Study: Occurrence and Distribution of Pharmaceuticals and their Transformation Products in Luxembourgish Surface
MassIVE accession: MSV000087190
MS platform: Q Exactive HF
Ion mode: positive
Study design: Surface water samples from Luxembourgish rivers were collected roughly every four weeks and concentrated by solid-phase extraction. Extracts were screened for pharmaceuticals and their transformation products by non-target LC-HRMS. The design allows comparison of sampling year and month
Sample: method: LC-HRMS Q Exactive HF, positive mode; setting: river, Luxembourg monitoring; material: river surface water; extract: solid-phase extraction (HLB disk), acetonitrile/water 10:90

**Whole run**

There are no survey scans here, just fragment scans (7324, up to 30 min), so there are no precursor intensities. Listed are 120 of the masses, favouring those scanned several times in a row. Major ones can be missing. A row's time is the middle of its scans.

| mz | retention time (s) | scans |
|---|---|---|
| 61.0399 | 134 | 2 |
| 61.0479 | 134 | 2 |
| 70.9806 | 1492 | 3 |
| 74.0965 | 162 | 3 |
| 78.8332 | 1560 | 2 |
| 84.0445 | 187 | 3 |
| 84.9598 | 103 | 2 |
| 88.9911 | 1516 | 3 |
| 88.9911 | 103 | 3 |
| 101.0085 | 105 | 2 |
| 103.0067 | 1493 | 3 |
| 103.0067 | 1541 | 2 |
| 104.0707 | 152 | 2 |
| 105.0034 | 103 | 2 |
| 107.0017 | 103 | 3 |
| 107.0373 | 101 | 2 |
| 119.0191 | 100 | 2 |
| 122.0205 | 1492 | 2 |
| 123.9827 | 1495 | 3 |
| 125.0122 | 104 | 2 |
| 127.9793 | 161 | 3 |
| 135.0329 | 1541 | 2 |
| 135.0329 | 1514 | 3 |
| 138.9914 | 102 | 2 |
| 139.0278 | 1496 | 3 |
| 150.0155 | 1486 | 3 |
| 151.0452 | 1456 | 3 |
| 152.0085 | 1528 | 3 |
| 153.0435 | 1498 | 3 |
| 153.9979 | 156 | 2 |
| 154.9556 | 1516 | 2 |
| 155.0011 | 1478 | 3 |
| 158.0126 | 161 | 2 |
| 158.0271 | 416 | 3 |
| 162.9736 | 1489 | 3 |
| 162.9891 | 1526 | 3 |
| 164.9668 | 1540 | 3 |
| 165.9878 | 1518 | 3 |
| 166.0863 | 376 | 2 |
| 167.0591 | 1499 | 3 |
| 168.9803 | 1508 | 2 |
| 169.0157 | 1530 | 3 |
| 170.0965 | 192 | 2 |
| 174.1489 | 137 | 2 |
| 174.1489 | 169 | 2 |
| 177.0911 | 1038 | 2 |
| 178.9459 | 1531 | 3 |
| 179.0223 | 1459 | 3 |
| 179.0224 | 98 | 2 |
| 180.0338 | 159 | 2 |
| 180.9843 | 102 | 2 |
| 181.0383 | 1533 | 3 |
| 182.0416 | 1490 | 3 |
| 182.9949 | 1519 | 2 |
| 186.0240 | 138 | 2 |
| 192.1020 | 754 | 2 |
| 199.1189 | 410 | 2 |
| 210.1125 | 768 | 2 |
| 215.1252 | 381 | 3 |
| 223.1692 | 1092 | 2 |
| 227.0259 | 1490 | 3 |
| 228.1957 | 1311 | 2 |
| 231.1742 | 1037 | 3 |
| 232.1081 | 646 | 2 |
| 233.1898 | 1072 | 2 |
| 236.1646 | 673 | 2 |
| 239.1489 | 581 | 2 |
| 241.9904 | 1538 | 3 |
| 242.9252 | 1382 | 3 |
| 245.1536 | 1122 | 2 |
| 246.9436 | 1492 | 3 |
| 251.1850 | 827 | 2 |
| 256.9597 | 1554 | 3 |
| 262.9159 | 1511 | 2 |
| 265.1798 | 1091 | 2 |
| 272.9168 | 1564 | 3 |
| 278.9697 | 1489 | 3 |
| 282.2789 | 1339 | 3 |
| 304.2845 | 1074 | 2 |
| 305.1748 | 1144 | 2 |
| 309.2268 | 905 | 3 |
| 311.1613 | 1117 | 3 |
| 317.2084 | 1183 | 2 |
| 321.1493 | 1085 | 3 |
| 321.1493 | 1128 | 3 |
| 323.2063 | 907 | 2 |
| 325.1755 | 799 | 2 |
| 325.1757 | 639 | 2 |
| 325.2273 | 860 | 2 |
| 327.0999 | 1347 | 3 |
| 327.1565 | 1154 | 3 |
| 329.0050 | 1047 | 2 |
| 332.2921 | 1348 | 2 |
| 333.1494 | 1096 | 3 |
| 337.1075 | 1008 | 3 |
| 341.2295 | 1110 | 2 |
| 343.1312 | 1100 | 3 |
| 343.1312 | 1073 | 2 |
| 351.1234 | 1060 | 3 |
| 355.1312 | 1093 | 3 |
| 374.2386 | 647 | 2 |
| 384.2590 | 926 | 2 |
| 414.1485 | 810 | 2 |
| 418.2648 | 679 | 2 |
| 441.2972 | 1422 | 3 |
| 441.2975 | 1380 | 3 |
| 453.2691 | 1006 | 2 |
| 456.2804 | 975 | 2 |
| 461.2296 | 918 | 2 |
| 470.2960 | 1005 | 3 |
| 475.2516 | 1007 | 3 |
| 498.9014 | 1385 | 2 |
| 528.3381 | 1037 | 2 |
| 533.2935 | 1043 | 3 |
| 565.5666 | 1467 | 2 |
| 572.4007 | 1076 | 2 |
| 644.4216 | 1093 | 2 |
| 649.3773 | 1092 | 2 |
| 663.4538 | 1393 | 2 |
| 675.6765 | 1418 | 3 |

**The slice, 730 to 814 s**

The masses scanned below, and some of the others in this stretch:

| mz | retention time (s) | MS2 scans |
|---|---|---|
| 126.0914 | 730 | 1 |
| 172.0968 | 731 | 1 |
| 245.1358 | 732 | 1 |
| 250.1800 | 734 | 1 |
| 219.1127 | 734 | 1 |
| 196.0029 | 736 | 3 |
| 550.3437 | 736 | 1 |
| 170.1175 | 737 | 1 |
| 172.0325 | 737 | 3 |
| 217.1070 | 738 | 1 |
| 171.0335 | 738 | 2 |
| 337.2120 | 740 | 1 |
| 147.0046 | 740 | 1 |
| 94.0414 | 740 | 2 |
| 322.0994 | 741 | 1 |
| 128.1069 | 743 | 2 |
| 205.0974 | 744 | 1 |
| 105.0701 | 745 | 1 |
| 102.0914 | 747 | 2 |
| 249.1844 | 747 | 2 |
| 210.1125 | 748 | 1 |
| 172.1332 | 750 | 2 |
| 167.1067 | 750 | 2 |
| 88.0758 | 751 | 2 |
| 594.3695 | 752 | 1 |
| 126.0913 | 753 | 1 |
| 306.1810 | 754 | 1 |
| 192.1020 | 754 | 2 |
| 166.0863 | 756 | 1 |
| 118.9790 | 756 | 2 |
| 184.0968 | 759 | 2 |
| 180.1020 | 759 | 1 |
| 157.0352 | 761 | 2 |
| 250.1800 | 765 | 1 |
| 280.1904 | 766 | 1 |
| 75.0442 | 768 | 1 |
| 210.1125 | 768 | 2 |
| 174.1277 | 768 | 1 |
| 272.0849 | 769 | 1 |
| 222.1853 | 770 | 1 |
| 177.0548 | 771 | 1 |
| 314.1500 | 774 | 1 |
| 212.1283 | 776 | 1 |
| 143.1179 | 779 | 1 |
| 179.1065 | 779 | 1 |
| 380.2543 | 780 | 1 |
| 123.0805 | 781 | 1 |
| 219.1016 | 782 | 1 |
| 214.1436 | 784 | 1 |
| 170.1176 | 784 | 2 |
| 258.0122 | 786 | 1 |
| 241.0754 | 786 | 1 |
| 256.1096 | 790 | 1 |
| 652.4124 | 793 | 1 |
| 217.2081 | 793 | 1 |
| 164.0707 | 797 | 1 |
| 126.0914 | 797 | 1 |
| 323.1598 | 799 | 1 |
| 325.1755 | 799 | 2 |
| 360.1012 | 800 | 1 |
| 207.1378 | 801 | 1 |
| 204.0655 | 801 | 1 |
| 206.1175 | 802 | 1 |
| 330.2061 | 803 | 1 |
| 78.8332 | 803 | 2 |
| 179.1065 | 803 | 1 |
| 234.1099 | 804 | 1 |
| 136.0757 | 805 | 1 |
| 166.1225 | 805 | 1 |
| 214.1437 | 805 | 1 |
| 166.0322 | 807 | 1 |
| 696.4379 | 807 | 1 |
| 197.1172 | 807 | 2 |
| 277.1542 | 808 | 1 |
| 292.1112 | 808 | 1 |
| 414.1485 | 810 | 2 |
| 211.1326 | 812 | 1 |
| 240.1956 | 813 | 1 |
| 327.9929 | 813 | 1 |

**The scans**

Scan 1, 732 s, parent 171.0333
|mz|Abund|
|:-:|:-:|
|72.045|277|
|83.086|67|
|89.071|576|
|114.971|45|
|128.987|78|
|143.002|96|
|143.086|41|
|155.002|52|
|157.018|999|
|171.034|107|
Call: Likely calcium adduct ion: CaC7H10NNa+.

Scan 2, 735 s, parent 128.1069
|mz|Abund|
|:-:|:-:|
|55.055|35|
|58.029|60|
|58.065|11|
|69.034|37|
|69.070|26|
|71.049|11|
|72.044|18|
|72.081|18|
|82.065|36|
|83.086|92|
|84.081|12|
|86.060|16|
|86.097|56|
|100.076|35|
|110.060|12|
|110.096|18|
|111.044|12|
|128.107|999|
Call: The ion is C7H14NO+.
Peaks:
55.055: C4H7+ loss of C3H7NO
58.029: C2H4NO+ loss of C5H10
58.065: C3H8N+ loss of C4H6O
69.034: C4H5O+ loss of C3H9N
69.070: C5H9+ loss of C2H5NO
71.049: C4H7O+ loss of C3H7N
72.044: C3H6NO+ loss of C4H8
72.081: C4H10N+ loss of C3H4O
82.065: C5H8N+ loss of C2H6O
83.086: C6H11+ loss of CH3NO
84.081: C5H10N+ loss of C2H4O
86.060: C4H8NO+ loss of C3H6
86.097: C5H12N+ loss of C2H2O
100.076: C5H10NO+ loss of C2H4
110.096: C7H12N+ loss of H2O
128.107: precursor

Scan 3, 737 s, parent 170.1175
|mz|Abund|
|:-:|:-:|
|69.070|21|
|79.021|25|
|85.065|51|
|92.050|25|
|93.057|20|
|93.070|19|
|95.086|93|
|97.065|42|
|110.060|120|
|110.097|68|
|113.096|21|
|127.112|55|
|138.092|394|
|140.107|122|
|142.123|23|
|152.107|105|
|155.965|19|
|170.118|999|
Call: The ion is C9H16NO2+.
Peaks:
69.070: C5H9+ loss of C4H7NO2
85.065: C5H9O+ loss of C4H7NO
92.050: C6H6N+
93.070: C7H9+ loss of C2H7NO2
95.086: C7H11+ loss of C2H5NO2
97.065: C6H9O+ loss of C3H7NO
110.060: C6H8NO+ loss of C3H8O
110.097: C7H12N+ loss of C2H4O2
113.096: C7H13O+ loss of C2H3NO
127.112: C8H15O+ loss of HNCO
138.092: C8H12NO+ loss of CH4O
140.107: C8H14NO+ loss of CH2O
142.123: C8H16NO+ loss of CO
152.107: C9H14NO+ loss of H2O
170.118: precursor

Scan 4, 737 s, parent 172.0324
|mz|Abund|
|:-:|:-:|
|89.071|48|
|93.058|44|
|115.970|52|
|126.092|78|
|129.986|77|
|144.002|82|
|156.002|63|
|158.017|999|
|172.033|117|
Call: Reads as metal adduct ion.

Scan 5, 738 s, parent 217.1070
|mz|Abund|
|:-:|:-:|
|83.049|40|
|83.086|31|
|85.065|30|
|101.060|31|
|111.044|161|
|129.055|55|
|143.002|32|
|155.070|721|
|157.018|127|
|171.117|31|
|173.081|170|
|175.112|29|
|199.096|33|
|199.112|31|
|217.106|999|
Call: Ion C10H17O5+, likely [M+H]+ of C10H16O5; structure open.
Peaks:
83.049: C5H7O+ loss of C5H10O4
83.086: C6H11+ loss of C4H6O5
85.065: C5H9O+ loss of C5H8O4
101.060: C5H9O2+ loss of C5H8O3
111.044: C6H7O2+ loss of C4H10O3
129.055: C6H9O3+ loss of C4H8O2
155.070: C8H11O3+ loss of C2H6O2
173.081: C8H13O4+ loss of C2H4O
199.096: C10H15O4+ loss of H2O
217.106: precursor
Structure candidates, most likely first:
Lactone G (AA-DEG), O=C1CCCCC(=O)OCCOCCO1 as [M+H]+ 0.21
bis(2-hydroxyethyl) hexanedioate, O=C(CCCCC(=O)OCCO)OCCO as [M+H-H2O]+ 0.06
none of these 0.73

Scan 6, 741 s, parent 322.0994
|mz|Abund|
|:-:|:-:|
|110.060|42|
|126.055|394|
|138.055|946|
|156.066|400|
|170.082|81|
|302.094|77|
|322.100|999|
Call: Ion C15H14F2N3O3+, likely [M+H]+ of C15H13F2N3O3; structure open. Class: Benzimidazoles.
Peaks:
110.060: C6H8NO+
126.055: C6H8NO2+ loss of C9H6F2N2O
138.055: C7H8NO2+ loss of C8H6F2N2O
156.066: C7H10NO3+ loss of C8H4F2N2
170.082: C8H12NO3+ loss of C7H2F2N2
302.094: C15H13FN3O3+ loss of HF
322.100: precursor

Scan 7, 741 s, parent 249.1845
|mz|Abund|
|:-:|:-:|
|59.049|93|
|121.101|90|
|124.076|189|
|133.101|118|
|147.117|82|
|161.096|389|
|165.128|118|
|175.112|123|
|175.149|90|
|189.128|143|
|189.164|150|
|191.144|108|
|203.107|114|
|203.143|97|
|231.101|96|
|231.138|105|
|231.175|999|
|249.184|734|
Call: Ion C16H25O2+, likely [M+H]+ of C16H24O2; structure open.
Peaks:
59.049: C3H7O+ loss of C13H18O
121.101: C9H13+ loss of C7H12O2
133.101: C10H13+ loss of C6H12O2
147.117: C11H15+ loss of C5H10O2
161.096: C11H13O+ loss of C5H12O
165.128: C11H17O+ loss of C5H8O
175.112: C12H15O+ loss of C4H10O
175.149: C13H19+ loss of C3H6O2
189.128: C13H17O+ loss of C3H8O
189.164: C14H21+ loss of C2H4O2
191.144: C13H19O+ loss of C3H6O
203.143: C14H19O+ loss of C2H6O
231.175: C16H23O+ loss of H2O
249.184: precursor

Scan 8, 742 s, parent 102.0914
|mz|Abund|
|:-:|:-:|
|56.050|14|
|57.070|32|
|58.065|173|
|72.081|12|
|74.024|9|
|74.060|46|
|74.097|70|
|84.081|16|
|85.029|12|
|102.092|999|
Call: The ion is C5H12NO+.
Peaks:
56.050: C3H6N+ loss of C2H6O
57.070: C4H9+ loss of CH3NO
58.065: C3H8N+ loss of C2H4O
72.081: C4H10N+ loss of CH2O
74.060: C3H8NO+ loss of C2H4
74.097: C4H12N+ loss of CO
84.081: C5H10N+ loss of H2O
102.092: precursor

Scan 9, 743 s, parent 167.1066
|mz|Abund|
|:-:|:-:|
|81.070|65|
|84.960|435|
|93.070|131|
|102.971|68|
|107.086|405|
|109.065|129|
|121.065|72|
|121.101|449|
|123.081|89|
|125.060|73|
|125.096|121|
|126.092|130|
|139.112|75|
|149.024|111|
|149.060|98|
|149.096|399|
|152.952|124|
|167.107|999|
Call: The ion is C10H15O2+.
Peaks:
81.070: C6H9+ loss of C4H6O2
93.070: C7H9+ loss of C3H6O2
107.086: C8H11+ loss of C2H4O2
109.065: C7H9O+ loss of C3H6O
121.065: C8H9O+ loss of C2H6O
121.101: C9H13+ loss of CH2O2
123.081: C8H11O+ loss of C2H4O
125.060: C7H9O2+ loss of C3H6
125.096: C8H13O+ loss of C2H2O
139.112: C9H15O+ loss of CO
149.096: C10H13O+ loss of H2O
167.107: precursor

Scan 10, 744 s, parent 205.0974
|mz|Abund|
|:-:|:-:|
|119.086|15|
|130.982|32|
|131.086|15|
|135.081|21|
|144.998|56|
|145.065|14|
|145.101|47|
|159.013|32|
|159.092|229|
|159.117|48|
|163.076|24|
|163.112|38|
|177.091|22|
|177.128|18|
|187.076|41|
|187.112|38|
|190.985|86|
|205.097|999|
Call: Ion C11H13N2O2+, likely [M+H]+ of C11H12N2O2; structure open.

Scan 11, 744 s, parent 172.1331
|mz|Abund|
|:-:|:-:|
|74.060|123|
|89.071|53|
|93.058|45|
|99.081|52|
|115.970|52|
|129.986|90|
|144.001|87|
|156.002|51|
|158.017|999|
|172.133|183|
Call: Ion formula probably C9H18NO2+.

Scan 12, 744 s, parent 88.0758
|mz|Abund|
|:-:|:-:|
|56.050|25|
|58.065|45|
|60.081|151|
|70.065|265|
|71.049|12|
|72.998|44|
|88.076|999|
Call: Ion C4H10NO+, likely [M+H]+ of C4H9NO; structure open.
Peaks:
56.050: C3H6N+ loss of CH4O
58.065: C3H8N+ loss of CH2O
60.081: C3H10N+ loss of CO
70.065: C4H8N+ loss of H2O
71.049: C4H7O+ loss of NH3
88.076: precursor
Structure candidates for C4H9NO [M+H]+, most likely first:
2-methylazetidin-2-ol, CC1(O)CCN1 0.04
3-aminobut-3-en-2-ol, C=C(N)C(C)O 0.04
1-imino-2-methylpropan-2-ol, CC(C)(O)C=N 0.03
none of these 0.89

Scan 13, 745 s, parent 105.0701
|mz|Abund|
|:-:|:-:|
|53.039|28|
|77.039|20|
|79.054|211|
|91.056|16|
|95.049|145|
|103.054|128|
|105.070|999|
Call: The ion is C8H9+.

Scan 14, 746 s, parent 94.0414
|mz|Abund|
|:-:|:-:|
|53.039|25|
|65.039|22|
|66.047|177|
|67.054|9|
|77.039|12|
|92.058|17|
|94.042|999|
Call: Mass differences fit CO to 66.047. Fragments with one fitting formula: 77.039 C6H5+, 65.039 C5H5+, 53.039 C4H5+.

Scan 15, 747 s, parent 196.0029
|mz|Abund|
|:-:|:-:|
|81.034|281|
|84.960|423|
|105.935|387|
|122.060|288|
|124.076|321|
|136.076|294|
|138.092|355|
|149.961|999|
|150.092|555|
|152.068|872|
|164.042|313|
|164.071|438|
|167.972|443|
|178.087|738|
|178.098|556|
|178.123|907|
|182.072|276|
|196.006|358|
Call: Likely iron adduct ion: FeC4H12O5+. A better scan would help confirm this.

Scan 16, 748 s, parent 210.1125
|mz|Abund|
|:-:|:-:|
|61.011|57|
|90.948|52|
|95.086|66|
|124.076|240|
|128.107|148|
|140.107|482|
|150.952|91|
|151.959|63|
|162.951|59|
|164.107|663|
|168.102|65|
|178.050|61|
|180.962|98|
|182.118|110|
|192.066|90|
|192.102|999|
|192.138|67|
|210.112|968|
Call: Ion C11H16NO3+, likely [M+H]+ of C11H15NO3; structure open.
Peaks:
95.086: C7H11+ loss of C4H5NO3
124.076: C7H10NO+ loss of C4H6O2
128.107: C7H14NO+ loss of C4H2O2
140.107: C8H14NO+ loss of C3H2O2
164.107: C10H14NO+ loss of CH2O2
168.102: C9H14NO2+ loss of C2H2O
182.118: C10H16NO2+ loss of CO
192.102: C11H14NO2+ loss of H2O
210.112: precursor

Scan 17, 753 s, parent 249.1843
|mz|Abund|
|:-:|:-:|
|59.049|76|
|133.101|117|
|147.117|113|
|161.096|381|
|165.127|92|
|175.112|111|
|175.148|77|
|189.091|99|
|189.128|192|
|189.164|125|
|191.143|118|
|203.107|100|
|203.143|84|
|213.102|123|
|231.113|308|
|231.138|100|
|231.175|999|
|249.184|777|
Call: Ion C16H25O2+, likely [M+H]+ of C16H24O2; structure open.
Peaks:
59.049: C3H7O+ loss of C13H18O
133.101: C10H13+ loss of C6H12O2
147.117: C11H15+ loss of C5H10O2
161.096: C11H13O+ loss of C5H12O
165.127: C11H17O+ loss of C5H8O
175.112: C12H15O+ loss of C4H10O
175.148: C13H19+ loss of C3H6O2
189.128: C13H17O+ loss of C3H8O
189.164: C14H21+ loss of C2H4O2
191.143: C13H19O+ loss of C3H6O
203.143: C14H19O+ loss of C2H6O
231.175: C16H23O+ loss of H2O
249.184: precursor

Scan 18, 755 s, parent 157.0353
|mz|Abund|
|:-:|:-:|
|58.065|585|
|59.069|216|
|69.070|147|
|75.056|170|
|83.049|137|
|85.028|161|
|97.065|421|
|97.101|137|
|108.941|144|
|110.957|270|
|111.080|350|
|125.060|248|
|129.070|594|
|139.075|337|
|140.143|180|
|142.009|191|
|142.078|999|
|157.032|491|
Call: Ion formula probably C4H13O2S2+. This ion alone may not settle the call.

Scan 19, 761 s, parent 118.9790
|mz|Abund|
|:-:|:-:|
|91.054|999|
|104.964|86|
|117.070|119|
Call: Unassigned.

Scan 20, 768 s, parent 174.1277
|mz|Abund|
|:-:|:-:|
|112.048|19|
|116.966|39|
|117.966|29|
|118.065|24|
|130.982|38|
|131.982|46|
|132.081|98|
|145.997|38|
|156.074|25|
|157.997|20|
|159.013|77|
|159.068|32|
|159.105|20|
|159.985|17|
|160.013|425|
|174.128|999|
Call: The ion is C12H16N+. A better scan would help confirm this.

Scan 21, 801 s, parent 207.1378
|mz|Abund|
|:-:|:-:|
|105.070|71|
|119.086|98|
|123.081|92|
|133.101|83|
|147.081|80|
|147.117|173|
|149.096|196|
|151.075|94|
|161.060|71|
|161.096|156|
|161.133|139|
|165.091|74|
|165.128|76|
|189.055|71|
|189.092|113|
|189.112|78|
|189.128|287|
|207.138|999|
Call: The ion is C13H19O2+.
Peaks:
105.070: C8H9+ loss of C5H10O2
119.086: C9H11+ loss of C4H8O2
123.081: C8H11O+ loss of C5H8O
133.101: C10H13+ loss of C3H6O2
147.081: C10H11O+ loss of C3H8O
147.117: C11H15+ loss of C2H4O2
149.096: C10H13O+ loss of C3H6O
151.075: C9H11O2+ loss of C4H8
161.096: C11H13O+ loss of C2H6O
161.133: C12H17+ loss of CH2O2
165.091: C10H13O2+ loss of C3H6
165.128: C11H17O+ loss of C2H2O
189.128: C13H17O+ loss of H2O
207.138: precursor
Structure candidates for C13H18O2 [M+H]+, most likely first:
3,5,5-trimethyl-4-[(E)-3-oxobut-1-enyl]cyclohex-3-en-1-one, CC(=O)C=CC1=C(C)CC(=O)CC1(C)C 0.06
4-Oxo-b-ionone, CC(=O)C=CC1=C(C)C(=O)CCC1(C)C 0.04
none of these 0.90

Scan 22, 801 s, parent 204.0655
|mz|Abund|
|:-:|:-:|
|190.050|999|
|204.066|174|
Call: Ion C11H10NO3+, likely [M+H]+ of C11H9NO3; structure open.
Peaks:
190.050: C10H8NO3+ loss of CH2
204.066: precursor

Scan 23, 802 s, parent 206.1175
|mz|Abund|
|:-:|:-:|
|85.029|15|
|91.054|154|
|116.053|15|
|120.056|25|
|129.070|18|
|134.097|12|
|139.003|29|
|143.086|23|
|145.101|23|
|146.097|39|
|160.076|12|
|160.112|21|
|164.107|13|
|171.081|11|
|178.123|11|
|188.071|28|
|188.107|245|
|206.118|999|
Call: The ion is C12H16NO2+.
Peaks:
85.029: C4H5O2+ loss of C8H11N
91.054: C7H7+ loss of C5H9NO2
129.070: C10H9+ loss of C2H7NO2
134.097: C9H12N+ loss of C3H4O2
143.086: C11H11+ loss of CH5NO2
145.101: C11H13+ loss of CH3NO2
146.097: C10H12N+ loss of C2H4O2
160.076: C10H10NO+ loss of C2H6O
160.112: C11H14N+ loss of CH2O2
164.107: C10H14NO+ loss of C2H2O
171.081: C12H11O+ loss of H2O + NH3
178.123: C11H16NO+ loss of CO
188.107: C12H14NO+ loss of H2O
206.118: precursor

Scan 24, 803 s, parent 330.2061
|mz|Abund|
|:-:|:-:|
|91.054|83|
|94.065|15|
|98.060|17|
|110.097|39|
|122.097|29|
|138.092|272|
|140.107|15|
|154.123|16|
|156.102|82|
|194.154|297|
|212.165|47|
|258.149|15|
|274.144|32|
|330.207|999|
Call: Ion C20H28NO3+, likely [M]+ of C20H28NO3; structure open.
Peaks:
91.054: C7H7+
94.065: C6H8N+
98.060: C5H8NO+
110.097: C7H12N+
122.097: C8H12N+
138.092: C8H12NO+ loss of C12H16O2
140.107: C8H14NO+ loss of C12H14O2
154.123: C9H16NO+ loss of C11H12O2
156.102: C8H14NO2+ loss of C12H14O
194.154: C12H20NO+ loss of C8H8O2
212.165: C12H22NO2+ loss of C8H6O
258.149: C16H20NO2+ loss of C4H8O
274.144: C16H20NO3+ loss of C4H8
330.207: precursor
Structure candidates for C20H28NO3 [M]+, most likely first:
CCCC[N+]1(C)C2CC(OC(=O)Cc3ccccc3)CC1C1OC12 0.10
CC(C)C[N+]1(C)C2CC(OC(=O)Cc3ccccc3)CC1C1OC12 (in silico) 0.06
none of these 0.84

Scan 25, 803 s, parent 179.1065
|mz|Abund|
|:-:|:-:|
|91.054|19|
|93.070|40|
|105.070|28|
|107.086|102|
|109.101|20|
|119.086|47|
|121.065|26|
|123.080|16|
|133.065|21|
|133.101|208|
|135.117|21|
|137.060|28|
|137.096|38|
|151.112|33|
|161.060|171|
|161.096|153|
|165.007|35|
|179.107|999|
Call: The ion is C11H15O2+.
Peaks:
91.054: C7H7+ loss of C4H8O2
93.070: C7H9+ loss of C4H6O2
105.070: C8H9+ loss of C3H6O2
107.086: C8H11+ loss of C3H4O2
109.101: C8H13+ loss of C3H2O2
119.086: C9H11+ loss of C2H4O2
121.065: C8H9O+ loss of C3H6O
123.080: C8H11O+ loss of C3H4O
133.065: C9H9O+ loss of C2H6O
133.101: C10H13+ loss of CH2O2
135.117: C10H15+ loss of CO2
137.060: C8H9O2+ loss of C3H6
137.096: C9H13O+ loss of C2H2O
151.112: C10H15O+ loss of CO
161.096: C11H13O+ loss of H2O
179.107: precursor

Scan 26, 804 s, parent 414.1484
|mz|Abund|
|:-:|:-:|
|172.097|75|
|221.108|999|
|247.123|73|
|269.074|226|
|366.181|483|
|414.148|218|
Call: Ion C21H24N3O4S+, likely [M+H]+ of C21H23N3O4S; structure open. Class: Benzothiazepines.
Peaks:
172.097: C8H14NO3+
221.108: C15H13N2+ loss of C6H11NO4S
247.123: C17H15N2+ loss of C4H9NO4S
269.074: C15H13N2OS+ loss of C6H11NO3
366.181: C21H24N3O3+ loss of OS
414.148: precursor
Structure candidates for C21H23N3O4S [M+H]+, most likely first:
O=C(O)COCCN1CCN(C2=Nc3ccccc3S(=O)c3ccccc32)CC1 (in silico) 0.20
none of these 0.80

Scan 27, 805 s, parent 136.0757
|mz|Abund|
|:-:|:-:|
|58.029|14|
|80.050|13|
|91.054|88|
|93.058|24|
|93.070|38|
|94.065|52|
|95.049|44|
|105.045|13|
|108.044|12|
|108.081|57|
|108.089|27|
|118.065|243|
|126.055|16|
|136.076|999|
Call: The ion is C8H10NO+.
Peaks:
58.029: C2H4NO+ loss of C6H6
80.050: C5H6N+ loss of C3H4O
91.054: C7H7+ loss of CH3NO
93.070: C7H9+ loss of HNCO
94.065: C6H8N+ loss of C2H2O
95.049: C6H7O+ loss of C2H3N
108.044: C6H6NO+ loss of C2H4
108.081: C7H10N+ loss of CO
118.065: C8H8N+ loss of H2O
136.076: precursor

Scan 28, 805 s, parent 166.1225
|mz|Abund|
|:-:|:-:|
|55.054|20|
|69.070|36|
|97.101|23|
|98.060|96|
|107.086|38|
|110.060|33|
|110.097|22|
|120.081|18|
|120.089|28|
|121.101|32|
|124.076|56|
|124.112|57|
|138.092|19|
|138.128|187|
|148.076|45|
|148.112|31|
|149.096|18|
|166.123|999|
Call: The ion is C10H16NO+.
Peaks:
55.054: C4H7+ loss of C6H9NO
69.070: C5H9+ loss of C5H7NO
97.101: C7H13+ loss of C3H3NO
98.060: C5H8NO+ loss of C5H8
107.086: C8H11+ loss of C2H5NO
110.060: C6H8NO+ loss of C4H8
110.097: C7H12N+ loss of C3H4O
120.081: C8H10N+ loss of C2H6O
121.101: C9H13+ loss of CH3NO
124.076: C7H10NO+ loss of C3H6
124.112: C8H14N+ loss of C2H2O
138.092: C8H12NO+ loss of C2H4
138.128: C9H16N+ loss of CO
148.112: C10H14N+ loss of H2O
149.096: C10H13O+ loss of NH3
166.123: precursor

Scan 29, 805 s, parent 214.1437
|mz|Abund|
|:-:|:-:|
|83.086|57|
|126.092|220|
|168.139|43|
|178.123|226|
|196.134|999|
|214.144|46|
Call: The ion is C11H20NO3+.
Peaks:
83.086: C6H11+ loss of C5H9NO3
126.092: C7H12NO+ loss of C4H8O2
168.139: C10H18NO+ loss of CH2O2
178.123: C11H16NO+ loss of 2 H2O
196.134: C11H18NO2+ loss of H2O
214.144: precursor

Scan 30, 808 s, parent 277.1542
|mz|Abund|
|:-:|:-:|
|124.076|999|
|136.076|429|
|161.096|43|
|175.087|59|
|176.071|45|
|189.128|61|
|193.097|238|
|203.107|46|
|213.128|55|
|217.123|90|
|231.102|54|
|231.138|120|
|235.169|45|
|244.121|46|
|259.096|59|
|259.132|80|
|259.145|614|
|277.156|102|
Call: Ion formula probably C15H21N2O3+. This ion alone may not settle the call.
Peaks:
124.076: C7H10NO+ loss of C8H11NO2
136.076: C8H10NO+ loss of C7H11NO2
161.096: C11H13O+ loss of C4H8N2O2
175.087: C10H11N2O+ loss of C5H10O2
176.071: C10H10NO2+ loss of C5H11NO
189.128: C13H17O+ loss of C2H4N2O2
193.097: C10H13N2O2+ loss of C5H8O
203.107: C13H15O2+ loss of C2H6N2O
217.123: C14H17O2+ loss of CH4N2O
231.102: C14H15O3+ loss of CH6N2
259.145: C15H19N2O2+ loss of H2O
277.156: precursor

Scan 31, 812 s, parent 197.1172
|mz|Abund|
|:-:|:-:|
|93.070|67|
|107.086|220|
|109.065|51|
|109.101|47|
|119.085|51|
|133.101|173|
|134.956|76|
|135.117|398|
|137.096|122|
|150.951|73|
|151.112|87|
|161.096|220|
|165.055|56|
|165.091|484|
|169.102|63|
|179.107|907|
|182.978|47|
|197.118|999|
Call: The ion is C11H17O3+. Class: Benzofurans.
Peaks:
93.070: C7H9+ loss of C4H8O3
107.086: C8H11+ loss of C3H6O3
109.065: C7H9O+ loss of C4H8O2
109.101: C8H13+ loss of C3H4O3
119.085: C9H11+ loss of C2H6O3
133.101: C10H13+ loss of CH2O2 + H2O
135.117: C10H15+ loss of CH2O3
137.096: C9H13O+ loss of C2H4O2
151.112: C10H15O+ loss of CH2O2
161.096: C11H13O+ loss of 2 H2O
165.091: C10H13O2+ loss of CH4O
179.107: C11H15O2+ loss of H2O
197.118: precursor

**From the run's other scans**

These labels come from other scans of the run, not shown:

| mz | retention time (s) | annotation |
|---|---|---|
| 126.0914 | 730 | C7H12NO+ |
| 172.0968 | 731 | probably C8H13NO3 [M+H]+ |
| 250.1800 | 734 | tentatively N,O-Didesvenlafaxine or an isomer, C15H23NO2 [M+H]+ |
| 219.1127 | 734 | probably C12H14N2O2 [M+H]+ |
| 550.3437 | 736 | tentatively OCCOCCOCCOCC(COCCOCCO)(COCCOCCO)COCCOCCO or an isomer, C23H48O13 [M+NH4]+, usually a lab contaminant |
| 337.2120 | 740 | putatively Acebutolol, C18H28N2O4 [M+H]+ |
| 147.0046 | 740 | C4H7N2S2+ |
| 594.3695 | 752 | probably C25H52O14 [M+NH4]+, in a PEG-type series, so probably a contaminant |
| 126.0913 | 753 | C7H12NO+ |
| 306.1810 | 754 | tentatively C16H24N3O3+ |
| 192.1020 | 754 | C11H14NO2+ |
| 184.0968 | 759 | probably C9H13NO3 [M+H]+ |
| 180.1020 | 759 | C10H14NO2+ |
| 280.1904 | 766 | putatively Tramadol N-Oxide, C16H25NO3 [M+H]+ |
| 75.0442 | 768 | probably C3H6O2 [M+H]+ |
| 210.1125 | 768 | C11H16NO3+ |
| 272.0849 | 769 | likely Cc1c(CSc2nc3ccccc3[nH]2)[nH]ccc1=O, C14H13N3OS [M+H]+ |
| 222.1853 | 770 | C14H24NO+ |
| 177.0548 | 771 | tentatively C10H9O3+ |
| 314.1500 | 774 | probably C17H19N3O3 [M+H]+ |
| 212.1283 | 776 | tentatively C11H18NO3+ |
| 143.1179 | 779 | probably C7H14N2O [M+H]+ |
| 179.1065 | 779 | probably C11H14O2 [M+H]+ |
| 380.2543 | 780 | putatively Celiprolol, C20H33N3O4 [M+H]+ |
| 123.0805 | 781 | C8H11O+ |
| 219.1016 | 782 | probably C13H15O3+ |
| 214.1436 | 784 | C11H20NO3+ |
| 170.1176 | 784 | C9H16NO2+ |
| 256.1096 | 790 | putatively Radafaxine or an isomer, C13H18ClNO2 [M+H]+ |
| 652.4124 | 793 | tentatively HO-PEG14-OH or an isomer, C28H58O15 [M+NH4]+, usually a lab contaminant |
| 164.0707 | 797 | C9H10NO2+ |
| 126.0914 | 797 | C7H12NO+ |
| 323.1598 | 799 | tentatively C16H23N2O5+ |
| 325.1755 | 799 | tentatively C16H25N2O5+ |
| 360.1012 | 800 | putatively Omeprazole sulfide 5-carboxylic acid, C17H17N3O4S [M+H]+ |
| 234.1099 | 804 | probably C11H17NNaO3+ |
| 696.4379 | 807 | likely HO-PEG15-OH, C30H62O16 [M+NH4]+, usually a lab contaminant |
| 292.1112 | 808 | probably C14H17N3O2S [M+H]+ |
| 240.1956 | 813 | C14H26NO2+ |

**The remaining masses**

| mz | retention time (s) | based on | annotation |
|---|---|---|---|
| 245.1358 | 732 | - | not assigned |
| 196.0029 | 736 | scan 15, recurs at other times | probably an iron adduct ion (perhaps background, or a peak's tail) |
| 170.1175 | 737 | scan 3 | C9H16NO2+ |
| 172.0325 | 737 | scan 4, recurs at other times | probably a metal adduct ion (perhaps background, or a peak's tail) |
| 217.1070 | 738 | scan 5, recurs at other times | probably C10H16O5 [M+H]+ (perhaps background, or a peak's tail) |
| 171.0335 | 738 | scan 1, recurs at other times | probably a calcium adduct ion (perhaps background, or a peak's tail) |
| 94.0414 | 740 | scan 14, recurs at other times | not assigned (perhaps background, or a peak's tail) |
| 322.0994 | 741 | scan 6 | probably C15H13F2N3O3 [M+H]+ |
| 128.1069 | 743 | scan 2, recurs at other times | C7H14NO+ (perhaps background, or a peak's tail) |
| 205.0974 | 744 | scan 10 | probably C11H12N2O2 [M+H]+ |
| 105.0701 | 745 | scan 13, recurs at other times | probably C8H9+ (perhaps background, or a peak's tail) |
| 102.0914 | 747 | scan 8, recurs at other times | C5H12NO+ (perhaps background, or a peak's tail) |
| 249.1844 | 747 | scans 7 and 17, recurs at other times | probably C16H24O2 [M+H]+ (perhaps background, or a peak's tail) |
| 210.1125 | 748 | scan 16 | probably C11H15NO3 [M+H]+ |
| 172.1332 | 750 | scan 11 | tentatively C9H18NO2+ |
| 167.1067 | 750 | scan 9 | C10H15O2+ |
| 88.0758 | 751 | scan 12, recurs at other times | probably C4H9NO [M+H]+ (perhaps background, or a peak's tail) |
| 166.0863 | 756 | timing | probably [M+H-H2O]+ of the molecule that gives 184.0968 (C9H13NO3) |
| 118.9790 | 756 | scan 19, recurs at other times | not assigned (perhaps background, or a peak's tail) |
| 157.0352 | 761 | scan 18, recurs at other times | tentatively C4H13O2S2+ (perhaps background, or a peak's tail) |
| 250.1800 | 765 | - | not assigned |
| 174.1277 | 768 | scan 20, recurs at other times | probably C12H16N+ (perhaps background, or a peak's tail) |
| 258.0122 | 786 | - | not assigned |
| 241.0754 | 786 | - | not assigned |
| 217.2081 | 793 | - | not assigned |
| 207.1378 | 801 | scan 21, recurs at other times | C13H19O2+ (perhaps background, or a peak's tail) |
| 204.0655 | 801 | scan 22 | probably C11H9NO3 [M+H]+ |
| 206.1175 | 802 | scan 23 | C12H16NO2+ |
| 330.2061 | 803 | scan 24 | probably C20H28NO3 [M]+ |
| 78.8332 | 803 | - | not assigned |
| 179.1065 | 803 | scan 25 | C11H15O2+ |
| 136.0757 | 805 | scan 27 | C8H10NO+ |
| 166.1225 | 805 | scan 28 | C10H16NO+ |
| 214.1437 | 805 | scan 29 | C11H20NO3+ |
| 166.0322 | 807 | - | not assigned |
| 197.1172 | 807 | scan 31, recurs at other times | C11H17O3+ (perhaps background, or a peak's tail) |
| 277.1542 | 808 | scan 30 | tentatively C15H21N2O3+ |
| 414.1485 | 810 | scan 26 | probably C21H23N3O4S [M+H]+ |
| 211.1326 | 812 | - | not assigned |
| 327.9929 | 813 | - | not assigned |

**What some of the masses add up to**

- At 759 s, 2 masses probably come from one molecule, C9H13NO3: 184.0968 [M+H]+ and 166.0863 [M+H-H2O]+.